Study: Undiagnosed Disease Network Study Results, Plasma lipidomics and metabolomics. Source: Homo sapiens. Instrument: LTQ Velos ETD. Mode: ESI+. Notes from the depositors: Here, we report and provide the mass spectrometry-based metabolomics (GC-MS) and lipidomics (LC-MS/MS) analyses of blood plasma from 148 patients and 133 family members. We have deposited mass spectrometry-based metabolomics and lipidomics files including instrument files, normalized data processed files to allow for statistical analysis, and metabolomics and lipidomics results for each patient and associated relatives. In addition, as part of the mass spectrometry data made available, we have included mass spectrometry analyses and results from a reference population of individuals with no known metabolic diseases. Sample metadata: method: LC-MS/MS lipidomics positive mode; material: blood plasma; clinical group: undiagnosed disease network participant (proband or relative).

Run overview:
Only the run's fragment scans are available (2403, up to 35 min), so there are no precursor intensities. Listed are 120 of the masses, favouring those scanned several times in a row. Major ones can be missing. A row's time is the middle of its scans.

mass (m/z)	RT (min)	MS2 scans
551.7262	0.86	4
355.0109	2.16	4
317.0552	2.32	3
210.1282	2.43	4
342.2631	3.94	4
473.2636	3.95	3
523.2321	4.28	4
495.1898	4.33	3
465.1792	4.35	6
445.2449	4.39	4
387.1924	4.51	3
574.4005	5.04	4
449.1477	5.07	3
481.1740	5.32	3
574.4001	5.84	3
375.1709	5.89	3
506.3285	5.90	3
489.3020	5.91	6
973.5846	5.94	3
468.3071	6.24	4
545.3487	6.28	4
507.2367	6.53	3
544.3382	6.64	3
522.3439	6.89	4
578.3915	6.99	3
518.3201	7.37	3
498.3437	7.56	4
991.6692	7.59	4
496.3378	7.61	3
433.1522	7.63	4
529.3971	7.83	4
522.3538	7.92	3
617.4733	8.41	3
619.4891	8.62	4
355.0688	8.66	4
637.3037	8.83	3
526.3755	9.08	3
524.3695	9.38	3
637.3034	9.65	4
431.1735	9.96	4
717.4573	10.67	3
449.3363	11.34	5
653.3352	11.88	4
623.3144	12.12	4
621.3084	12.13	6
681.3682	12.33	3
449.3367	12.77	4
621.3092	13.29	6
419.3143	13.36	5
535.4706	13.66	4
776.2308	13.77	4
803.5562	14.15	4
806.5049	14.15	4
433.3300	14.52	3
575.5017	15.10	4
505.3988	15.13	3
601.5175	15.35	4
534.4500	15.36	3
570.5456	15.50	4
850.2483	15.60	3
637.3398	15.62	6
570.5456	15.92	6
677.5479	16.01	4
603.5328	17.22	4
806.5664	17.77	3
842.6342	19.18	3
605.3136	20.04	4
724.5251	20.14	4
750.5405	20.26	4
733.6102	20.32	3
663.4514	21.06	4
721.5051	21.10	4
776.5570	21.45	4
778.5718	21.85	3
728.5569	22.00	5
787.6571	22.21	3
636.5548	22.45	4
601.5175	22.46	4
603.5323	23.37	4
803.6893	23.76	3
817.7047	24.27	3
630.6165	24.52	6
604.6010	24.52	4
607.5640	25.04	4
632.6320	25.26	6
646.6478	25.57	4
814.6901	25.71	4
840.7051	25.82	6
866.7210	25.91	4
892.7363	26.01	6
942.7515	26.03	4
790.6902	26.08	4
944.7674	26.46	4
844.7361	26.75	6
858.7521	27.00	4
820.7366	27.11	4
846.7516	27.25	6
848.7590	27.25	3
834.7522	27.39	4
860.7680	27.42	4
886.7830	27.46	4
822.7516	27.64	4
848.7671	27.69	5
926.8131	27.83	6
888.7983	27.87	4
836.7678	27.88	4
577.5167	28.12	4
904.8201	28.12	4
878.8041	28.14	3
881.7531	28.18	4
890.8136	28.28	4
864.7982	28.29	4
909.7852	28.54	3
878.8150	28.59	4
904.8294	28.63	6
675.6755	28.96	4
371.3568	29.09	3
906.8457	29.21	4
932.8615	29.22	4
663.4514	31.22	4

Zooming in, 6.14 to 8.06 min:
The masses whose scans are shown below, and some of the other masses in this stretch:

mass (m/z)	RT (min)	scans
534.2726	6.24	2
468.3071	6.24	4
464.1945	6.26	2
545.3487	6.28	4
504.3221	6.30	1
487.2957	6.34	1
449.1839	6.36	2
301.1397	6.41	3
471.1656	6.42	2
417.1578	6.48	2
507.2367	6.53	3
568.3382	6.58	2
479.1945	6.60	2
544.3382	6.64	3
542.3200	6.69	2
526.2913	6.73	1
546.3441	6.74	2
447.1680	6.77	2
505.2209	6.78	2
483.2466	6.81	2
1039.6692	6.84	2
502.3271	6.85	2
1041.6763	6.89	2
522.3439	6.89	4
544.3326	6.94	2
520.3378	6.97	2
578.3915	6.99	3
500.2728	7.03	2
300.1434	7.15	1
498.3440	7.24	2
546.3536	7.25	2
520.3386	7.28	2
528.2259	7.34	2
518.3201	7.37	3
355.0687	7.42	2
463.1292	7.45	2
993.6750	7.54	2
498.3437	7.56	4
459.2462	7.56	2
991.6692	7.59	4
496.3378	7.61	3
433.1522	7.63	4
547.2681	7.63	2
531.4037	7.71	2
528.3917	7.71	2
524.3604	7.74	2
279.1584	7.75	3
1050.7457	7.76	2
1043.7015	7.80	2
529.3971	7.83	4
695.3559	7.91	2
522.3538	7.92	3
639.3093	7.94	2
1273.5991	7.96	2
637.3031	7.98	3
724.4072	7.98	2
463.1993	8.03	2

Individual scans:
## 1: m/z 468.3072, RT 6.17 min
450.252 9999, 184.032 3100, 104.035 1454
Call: Ion formula C22H47NO7P+; adduct and structure open. This scan alone may not settle the call. Much of the strong signal is not assigned to this ion.

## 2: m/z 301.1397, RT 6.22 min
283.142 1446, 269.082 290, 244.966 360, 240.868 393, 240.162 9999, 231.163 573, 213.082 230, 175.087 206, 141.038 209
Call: Ion formula C16H22NaO4+; adduct and structure open. This ion alone may not settle the call.

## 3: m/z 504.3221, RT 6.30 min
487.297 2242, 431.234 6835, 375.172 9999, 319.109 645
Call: Ion formula probably C29H47NO4P+. Estimated probability 0.59.
Fragment ions: 487.297 = C29H44O4P+ (NH3 lost); 431.234 = C25H36O4P+ (C4H11N lost); 375.172 = C21H28O4P+ (C8H19N lost); 319.109 = C17H20O4P+ (C12H27N lost)
Candidates for C29H43O4P [M+NH4]+, with the chance of each: CC(C)(C)c1cc2c(c(C(C)(C)C)c1)OP(=O)(O)Oc1c(cc(C(C)(C)C)cc1C(C)(C)C)C2, p=0.47; other, p=0.53

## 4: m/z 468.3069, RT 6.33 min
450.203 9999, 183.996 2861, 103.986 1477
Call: Ion formula probably C22H47NO7P+. This scan alone may not settle the call. Much of the strong signal is not assigned to this ion.

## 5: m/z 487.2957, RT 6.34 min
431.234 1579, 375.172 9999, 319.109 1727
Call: Tentatively CC(C)(C)c1cc2c(c(C(C)(C)C)c1)OP(=O)(O)Oc1c(cc(C(C)(C)C)cc1C(C)(C)C)C2 (C29H43O4P, [M+H]+). Estimated probability 0.54. Class: Organic phosphoric acids and derivatives.
Fragment ions: 431.234 = C25H36O4P+ (C4H8 lost); 375.172 = C21H28O4P+ (C8H16 lost); 319.109 = C17H20O4P+ (C12H24 lost)
Candidates for C29H43O4P [M+H]+, with the chance of each: CC(C)(C)c1cc2c(c(C(C)(C)C)c1)OP(=O)(O)Oc1c(cc(C(C)(C)C)cc1C(C)(C)C)C2, p=0.54; CC(C)(C)c1ccc2c(C(C)(C)C)c1Cc1c(C(C)(C)C)ccc(c1C(C)(C)C)OP(=O)(O)O2, p=0.04; COP1(=O)Oc2c(cc(C(C)(C)C)cc2C(C)(C)C)-c2cc(C(C)(C)C)cc(C(C)(C)C)c2O1, p=0.04; CC(C)(C)c1cc2c(c(C(C)(C)C)c1)Cc1c(cc(C(C)(C)C)cc1C(C)(C)C)OP(=O)(O)O2, p=0.04; other, p=0.34

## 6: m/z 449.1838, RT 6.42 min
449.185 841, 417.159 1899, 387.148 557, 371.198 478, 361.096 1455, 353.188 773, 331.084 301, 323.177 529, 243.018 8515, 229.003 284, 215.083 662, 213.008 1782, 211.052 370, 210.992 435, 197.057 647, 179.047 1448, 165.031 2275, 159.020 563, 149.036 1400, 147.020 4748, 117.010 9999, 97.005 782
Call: Ion formula probably C20H35O7P2+. Estimated probability 0.58.
Fragment ions: 449.185 = precursor; 417.159 = C19H31O6P2+ (CH4O lost); 387.148 = C18H29O5P2+ (C2H6O2 lost); 361.096 = C15H23O6P2+ (C5H12O lost); 353.188 = C19H30O4P+ (CH5O3P lost); 323.177 = C18H28O3P+ (C2H7O4P lost); 243.018 = C6H13O6P2+; 215.083 = C10H16O3P+; 213.008 = C5H11O5P2+; 210.992 = C5H9O5P2+; 179.047 = C6H12O4P+; 165.031 = C5H10O4P+; 159.020 = C6H8O3P+; 149.036 = C5H10O3P+; 147.020 = C5H8O3P+; 97.005 = CH6O3P+

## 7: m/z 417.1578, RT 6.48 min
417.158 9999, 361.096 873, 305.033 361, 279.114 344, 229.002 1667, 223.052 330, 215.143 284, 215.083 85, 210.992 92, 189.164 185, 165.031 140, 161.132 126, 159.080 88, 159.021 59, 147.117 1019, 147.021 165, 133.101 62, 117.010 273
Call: [M+H]+ of C19H30O6P2; a weak lead is CC(C)(C)c1ccc(OP2OCC3(COP(O)OC3)CO2)c(C(C)(C)C)c1 or something close to it. Estimated probability 0.51.
Fragment ions: 417.158 = precursor; 361.096 = C15H23O6P2+ (C4H8 lost); 305.033 = C11H15O6P2+ (C8H16 lost); 279.114 = C15H20O3P+ (C4H11O3P lost); 229.002 = C5H11O6P2+ (C14H20 lost); 223.052 = C11H12O3P+ (C8H19O3P lost); 215.143 = C15H19O+; 215.083 = C10H16O3P+; 210.992 = C5H9O5P2+; 189.164 = C14H21+; 161.132 = C12H17+; 159.080 = C11H11O+; 147.117 = C11H15+; 147.021 = C5H8O3P+
Candidates for C19H30O6P2 [M+H]+, with the chance of each: CC(C)(C)c1ccc(OP2OCC3(COP(O)OC3)CO2)c(C(C)(C)C)c1, p=0.35; other, p=0.65

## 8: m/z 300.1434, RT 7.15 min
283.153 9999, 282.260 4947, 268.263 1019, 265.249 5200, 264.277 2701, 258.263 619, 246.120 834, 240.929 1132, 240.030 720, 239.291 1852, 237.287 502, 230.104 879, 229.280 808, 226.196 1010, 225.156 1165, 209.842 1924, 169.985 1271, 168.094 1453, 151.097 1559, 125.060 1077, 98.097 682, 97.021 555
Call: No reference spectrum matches. No confident formula. By mass alone: 151.097 C6H15O4+, 125.060 C7H9O2+, 98.097 C6H12N+.

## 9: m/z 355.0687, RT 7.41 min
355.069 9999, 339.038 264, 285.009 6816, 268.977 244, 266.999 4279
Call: Likely siloxane background ion. Estimated probability 0.95.

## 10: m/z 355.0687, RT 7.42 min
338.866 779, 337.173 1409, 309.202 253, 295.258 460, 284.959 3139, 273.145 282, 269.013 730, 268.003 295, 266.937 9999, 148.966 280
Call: Likely siloxane background ion. This scan alone may not settle the call. Estimated probability 0.93.

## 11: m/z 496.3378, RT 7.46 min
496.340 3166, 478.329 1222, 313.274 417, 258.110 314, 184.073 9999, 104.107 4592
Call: lysophosphatidylcholine; LPC 16:0; C24H50NO7P; [M+H]+. The spectrum gives chain length, not branching or attachment site.
Fragment ions: 496.340 = precursor; 478.329 = C24H49NO6P+ (H2O lost); 313.274 = C19H37O3+ (C5H14NO4P lost); 184.073 = C5H15NO4P+; 104.107 = C5H14NO+

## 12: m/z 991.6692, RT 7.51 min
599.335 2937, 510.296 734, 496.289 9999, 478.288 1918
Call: Appears at about the same time as scan 11, and together they fit one molecule, C24H50NO7P, as [M+H]+ there and [2M+H]+ here. The ion is then C48H101N2O14P2+.

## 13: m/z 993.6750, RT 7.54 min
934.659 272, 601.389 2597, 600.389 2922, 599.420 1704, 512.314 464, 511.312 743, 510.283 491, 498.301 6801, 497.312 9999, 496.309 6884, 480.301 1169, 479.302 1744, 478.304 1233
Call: Ion formula probably C48H101N2O14P2+. The selected precursor is its M+2 isotope peak. Estimated probability 0.82.

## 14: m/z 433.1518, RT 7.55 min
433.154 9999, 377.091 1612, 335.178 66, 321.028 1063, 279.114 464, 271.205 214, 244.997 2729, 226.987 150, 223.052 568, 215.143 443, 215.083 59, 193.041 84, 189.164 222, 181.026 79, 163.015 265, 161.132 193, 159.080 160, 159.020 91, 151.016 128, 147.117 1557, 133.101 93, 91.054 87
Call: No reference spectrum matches. Formula candidates: C19H31O7P2+, score 0.12. Neutral losses: C4H8 to 377.091. By mass alone: 161.132 C12H17+, 147.117 C11H15+.

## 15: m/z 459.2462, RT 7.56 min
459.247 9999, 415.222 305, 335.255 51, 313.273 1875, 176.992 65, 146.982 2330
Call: [M+Na]+ of C21H41O7P; a weak lead is C=COP(=O)(O)OCC(O)COC(=O)CCCCCCCCCCCCCCC or something close to it. Estimated probability 0.51. Class: Glycerophospholipids.
Fragment ions: 459.247 = precursor; 415.222 = C19H37NaO6P+ (C2H4O lost); 313.273 = C19H37O3+ (C2H4NaO4P lost); 146.982 = C2H5NaO4P+
Candidates for C21H41O7P [M+Na]+, with the chance of each: C=COP(=O)(O)OCC(O)COC(=O)CCCCCCCCCCCCCCC, p=0.25; CCCCCCCCCCCCCCCC(=O)OCC(O)COP1(=O)OCCO1 (in silico), p=0.10; other, p=0.65

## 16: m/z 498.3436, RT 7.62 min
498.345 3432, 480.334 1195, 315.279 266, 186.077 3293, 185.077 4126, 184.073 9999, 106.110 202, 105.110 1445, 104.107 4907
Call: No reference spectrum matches. No confident formula. Neutral losses: H2O to 480.334. By mass alone: 104.107 C5H14NO+. Often a marker: 104.107 (choline); isomers are possible.

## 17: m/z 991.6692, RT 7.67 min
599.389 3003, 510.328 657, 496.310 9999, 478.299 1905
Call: This mass peaks at the same time as that of scan 11, and together they fit one molecule, C24H50NO7P, as [M+H]+ there and [2M+H]+ here. That would make the ion C48H101N2O14P2+.
Fragment ions: 599.389 = C29H60O10P+

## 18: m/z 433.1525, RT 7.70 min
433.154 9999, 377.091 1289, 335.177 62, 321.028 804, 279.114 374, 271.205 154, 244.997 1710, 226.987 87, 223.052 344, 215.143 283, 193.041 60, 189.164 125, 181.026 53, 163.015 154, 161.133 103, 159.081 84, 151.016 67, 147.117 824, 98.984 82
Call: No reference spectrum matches. Formula candidates: C19H31O7P2+, score 0.38; C24H27NaO4P+, score 0.12. Neutral losses: C4H8 to 377.091. By mass alone: 161.133 C12H17+, 147.117 C11H15+.

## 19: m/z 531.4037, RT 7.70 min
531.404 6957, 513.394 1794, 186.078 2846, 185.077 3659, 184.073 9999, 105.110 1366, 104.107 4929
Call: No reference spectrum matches. No confident formula. Neutral losses: H2O to 513.394. By mass alone: 104.107 C5H14NO+. Often a marker: 104.107 (choline); isomers are possible.

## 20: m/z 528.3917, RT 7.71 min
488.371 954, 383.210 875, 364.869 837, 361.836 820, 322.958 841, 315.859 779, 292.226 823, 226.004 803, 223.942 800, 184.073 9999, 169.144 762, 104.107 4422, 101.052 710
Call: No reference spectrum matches. No confident formula. By mass alone: 169.144 C8H17N4+, 104.107 C5H14NO+. Often a marker: 104.107 (choline); isomers are possible.

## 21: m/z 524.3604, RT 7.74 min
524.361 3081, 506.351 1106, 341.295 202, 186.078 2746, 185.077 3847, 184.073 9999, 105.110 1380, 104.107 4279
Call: Ion formula C26H53NO7P+; adduct and structure open. Estimated probability 0.97. Class: Glycerophospholipids. The selected precursor is its M+2 isotope peak.

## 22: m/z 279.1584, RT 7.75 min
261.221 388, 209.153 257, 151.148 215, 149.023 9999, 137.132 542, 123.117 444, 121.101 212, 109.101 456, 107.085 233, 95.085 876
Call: [M+H]+ of C16H22O4; a weak lead is Dibutyl phthalate, CCCCOC(=O)c1ccccc1C(=O)OCCCC or something close to it. Estimated probability 0.51. Class: Benzene and substituted derivatives.
Fragment ions: 149.023 = C8H5O3+ (C8H18O lost); 137.132 = C10H17+ (C6H6O4 lost); 123.117 = C9H15+ (C7H8O4 lost); 109.101 = C8H13+ (C8H10O4 lost); 95.085 = C7H11+ (C9H12O4 lost)

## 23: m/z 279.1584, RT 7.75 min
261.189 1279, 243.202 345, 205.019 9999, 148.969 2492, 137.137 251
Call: Ion formula C16H23O4+; adduct and structure open. This scan alone may not settle the call. Much of the strong signal is not assigned to this ion.

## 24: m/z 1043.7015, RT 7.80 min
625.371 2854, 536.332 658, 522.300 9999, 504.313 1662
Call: Ion formula probably C52H105N2O14P2+. This scan alone may not settle the call. Much of the strong signal is not assigned to this ion.

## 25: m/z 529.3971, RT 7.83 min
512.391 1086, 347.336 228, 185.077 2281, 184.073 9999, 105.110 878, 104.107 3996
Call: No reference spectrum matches. Formula candidates: C25H58N2O7P+, score 0.13. By mass alone: 104.107 C5H14NO+. Often a marker: 104.107 (choline); isomers are possible.

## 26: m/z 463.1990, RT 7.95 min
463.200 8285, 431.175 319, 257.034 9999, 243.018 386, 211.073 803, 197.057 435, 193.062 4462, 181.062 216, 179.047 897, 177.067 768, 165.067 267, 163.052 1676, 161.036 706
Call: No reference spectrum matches. Formula candidates: C21H37O7P2+, score 0.28.

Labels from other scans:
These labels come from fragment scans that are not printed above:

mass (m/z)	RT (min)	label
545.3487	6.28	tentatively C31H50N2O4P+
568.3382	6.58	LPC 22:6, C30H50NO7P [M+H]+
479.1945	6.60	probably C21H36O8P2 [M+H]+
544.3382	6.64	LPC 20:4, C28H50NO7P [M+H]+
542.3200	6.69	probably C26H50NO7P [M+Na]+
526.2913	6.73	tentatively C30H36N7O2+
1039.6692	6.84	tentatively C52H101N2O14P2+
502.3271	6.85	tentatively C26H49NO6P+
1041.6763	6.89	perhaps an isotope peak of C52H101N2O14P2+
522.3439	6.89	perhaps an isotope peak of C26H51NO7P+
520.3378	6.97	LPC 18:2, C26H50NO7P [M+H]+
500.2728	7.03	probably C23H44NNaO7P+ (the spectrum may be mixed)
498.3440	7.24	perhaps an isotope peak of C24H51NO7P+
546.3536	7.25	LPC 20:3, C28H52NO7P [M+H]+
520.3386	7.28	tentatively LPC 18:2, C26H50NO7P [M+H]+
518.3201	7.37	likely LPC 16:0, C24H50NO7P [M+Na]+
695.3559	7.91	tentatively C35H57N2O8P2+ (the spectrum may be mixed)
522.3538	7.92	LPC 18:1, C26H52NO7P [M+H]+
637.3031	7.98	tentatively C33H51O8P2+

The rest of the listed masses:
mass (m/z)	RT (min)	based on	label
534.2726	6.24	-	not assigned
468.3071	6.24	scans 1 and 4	probably C22H47NO7P+ (the spectrum may be mixed)
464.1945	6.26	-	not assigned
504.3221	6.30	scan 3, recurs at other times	tentatively C29H47NO4P+ (perhaps background, or a peak's tail)
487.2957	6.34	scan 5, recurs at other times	tentatively CC(C)(C)c1cc2c(c(C(C)(C)C)c1)OP(=O)(O)Oc1c(cc(C(C)(C)C)cc1C(C)(C)C)C2, C29H43O4P [M+H]+, usually a lab contaminant (perhaps background, or a peak's tail)
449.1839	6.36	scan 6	tentatively C20H35O7P2+
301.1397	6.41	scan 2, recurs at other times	probably C16H22NaO4+ (perhaps background, or a peak's tail)
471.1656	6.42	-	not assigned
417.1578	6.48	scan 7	tentatively CC(C)(C)c1ccc(OP2OCC3(COP(O)OC3)CO2)c(C(C)(C)C)c1 or an isomer, C19H30O6P2 [M+H]+, usually a lab contaminant
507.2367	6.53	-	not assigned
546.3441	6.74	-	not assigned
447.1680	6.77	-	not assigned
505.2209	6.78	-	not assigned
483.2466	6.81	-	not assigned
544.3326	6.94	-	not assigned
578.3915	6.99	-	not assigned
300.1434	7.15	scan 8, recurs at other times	not assigned (perhaps background, or a peak's tail)
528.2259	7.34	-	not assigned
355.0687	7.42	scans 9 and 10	probably a siloxane background ion
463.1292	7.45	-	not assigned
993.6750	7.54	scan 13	perhaps an isotope peak of C48H101N2O14P2+
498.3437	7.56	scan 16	not assigned
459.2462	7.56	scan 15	tentatively C=COP(=O)(O)OCC(O)COC(=O)CCCCCCCCCCCCCCC or an isomer, C21H41O7P [M+Na]+
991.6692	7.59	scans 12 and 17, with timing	probably [2M+H]+ of the molecule that gives 496.3378 (LPC 16:0)
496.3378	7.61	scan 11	LPC 16:0, C24H50NO7P [M+H]+
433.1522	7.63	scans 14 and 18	not assigned
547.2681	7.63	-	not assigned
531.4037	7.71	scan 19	not assigned
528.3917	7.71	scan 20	not assigned
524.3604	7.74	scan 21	perhaps an isotope peak of C26H53NO7P+
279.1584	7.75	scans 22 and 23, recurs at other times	tentatively Dibutyl phthalate or an isomer, C16H22O4 [M+H]+, usually a lab contaminant (perhaps background, or a peak's tail)
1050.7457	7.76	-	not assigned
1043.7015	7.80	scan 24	tentatively C52H105N2O14P2+ (the spectrum may be mixed)
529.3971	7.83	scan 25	not assigned
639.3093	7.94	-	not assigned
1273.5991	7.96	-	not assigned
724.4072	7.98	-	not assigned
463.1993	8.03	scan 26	not assigned

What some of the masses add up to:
- At 7.61 min, 2 masses probably come from one molecule, LPC 16:0 (C24H50NO7P): 496.3378 [M+H]+ and 991.6692 [2M+H]+.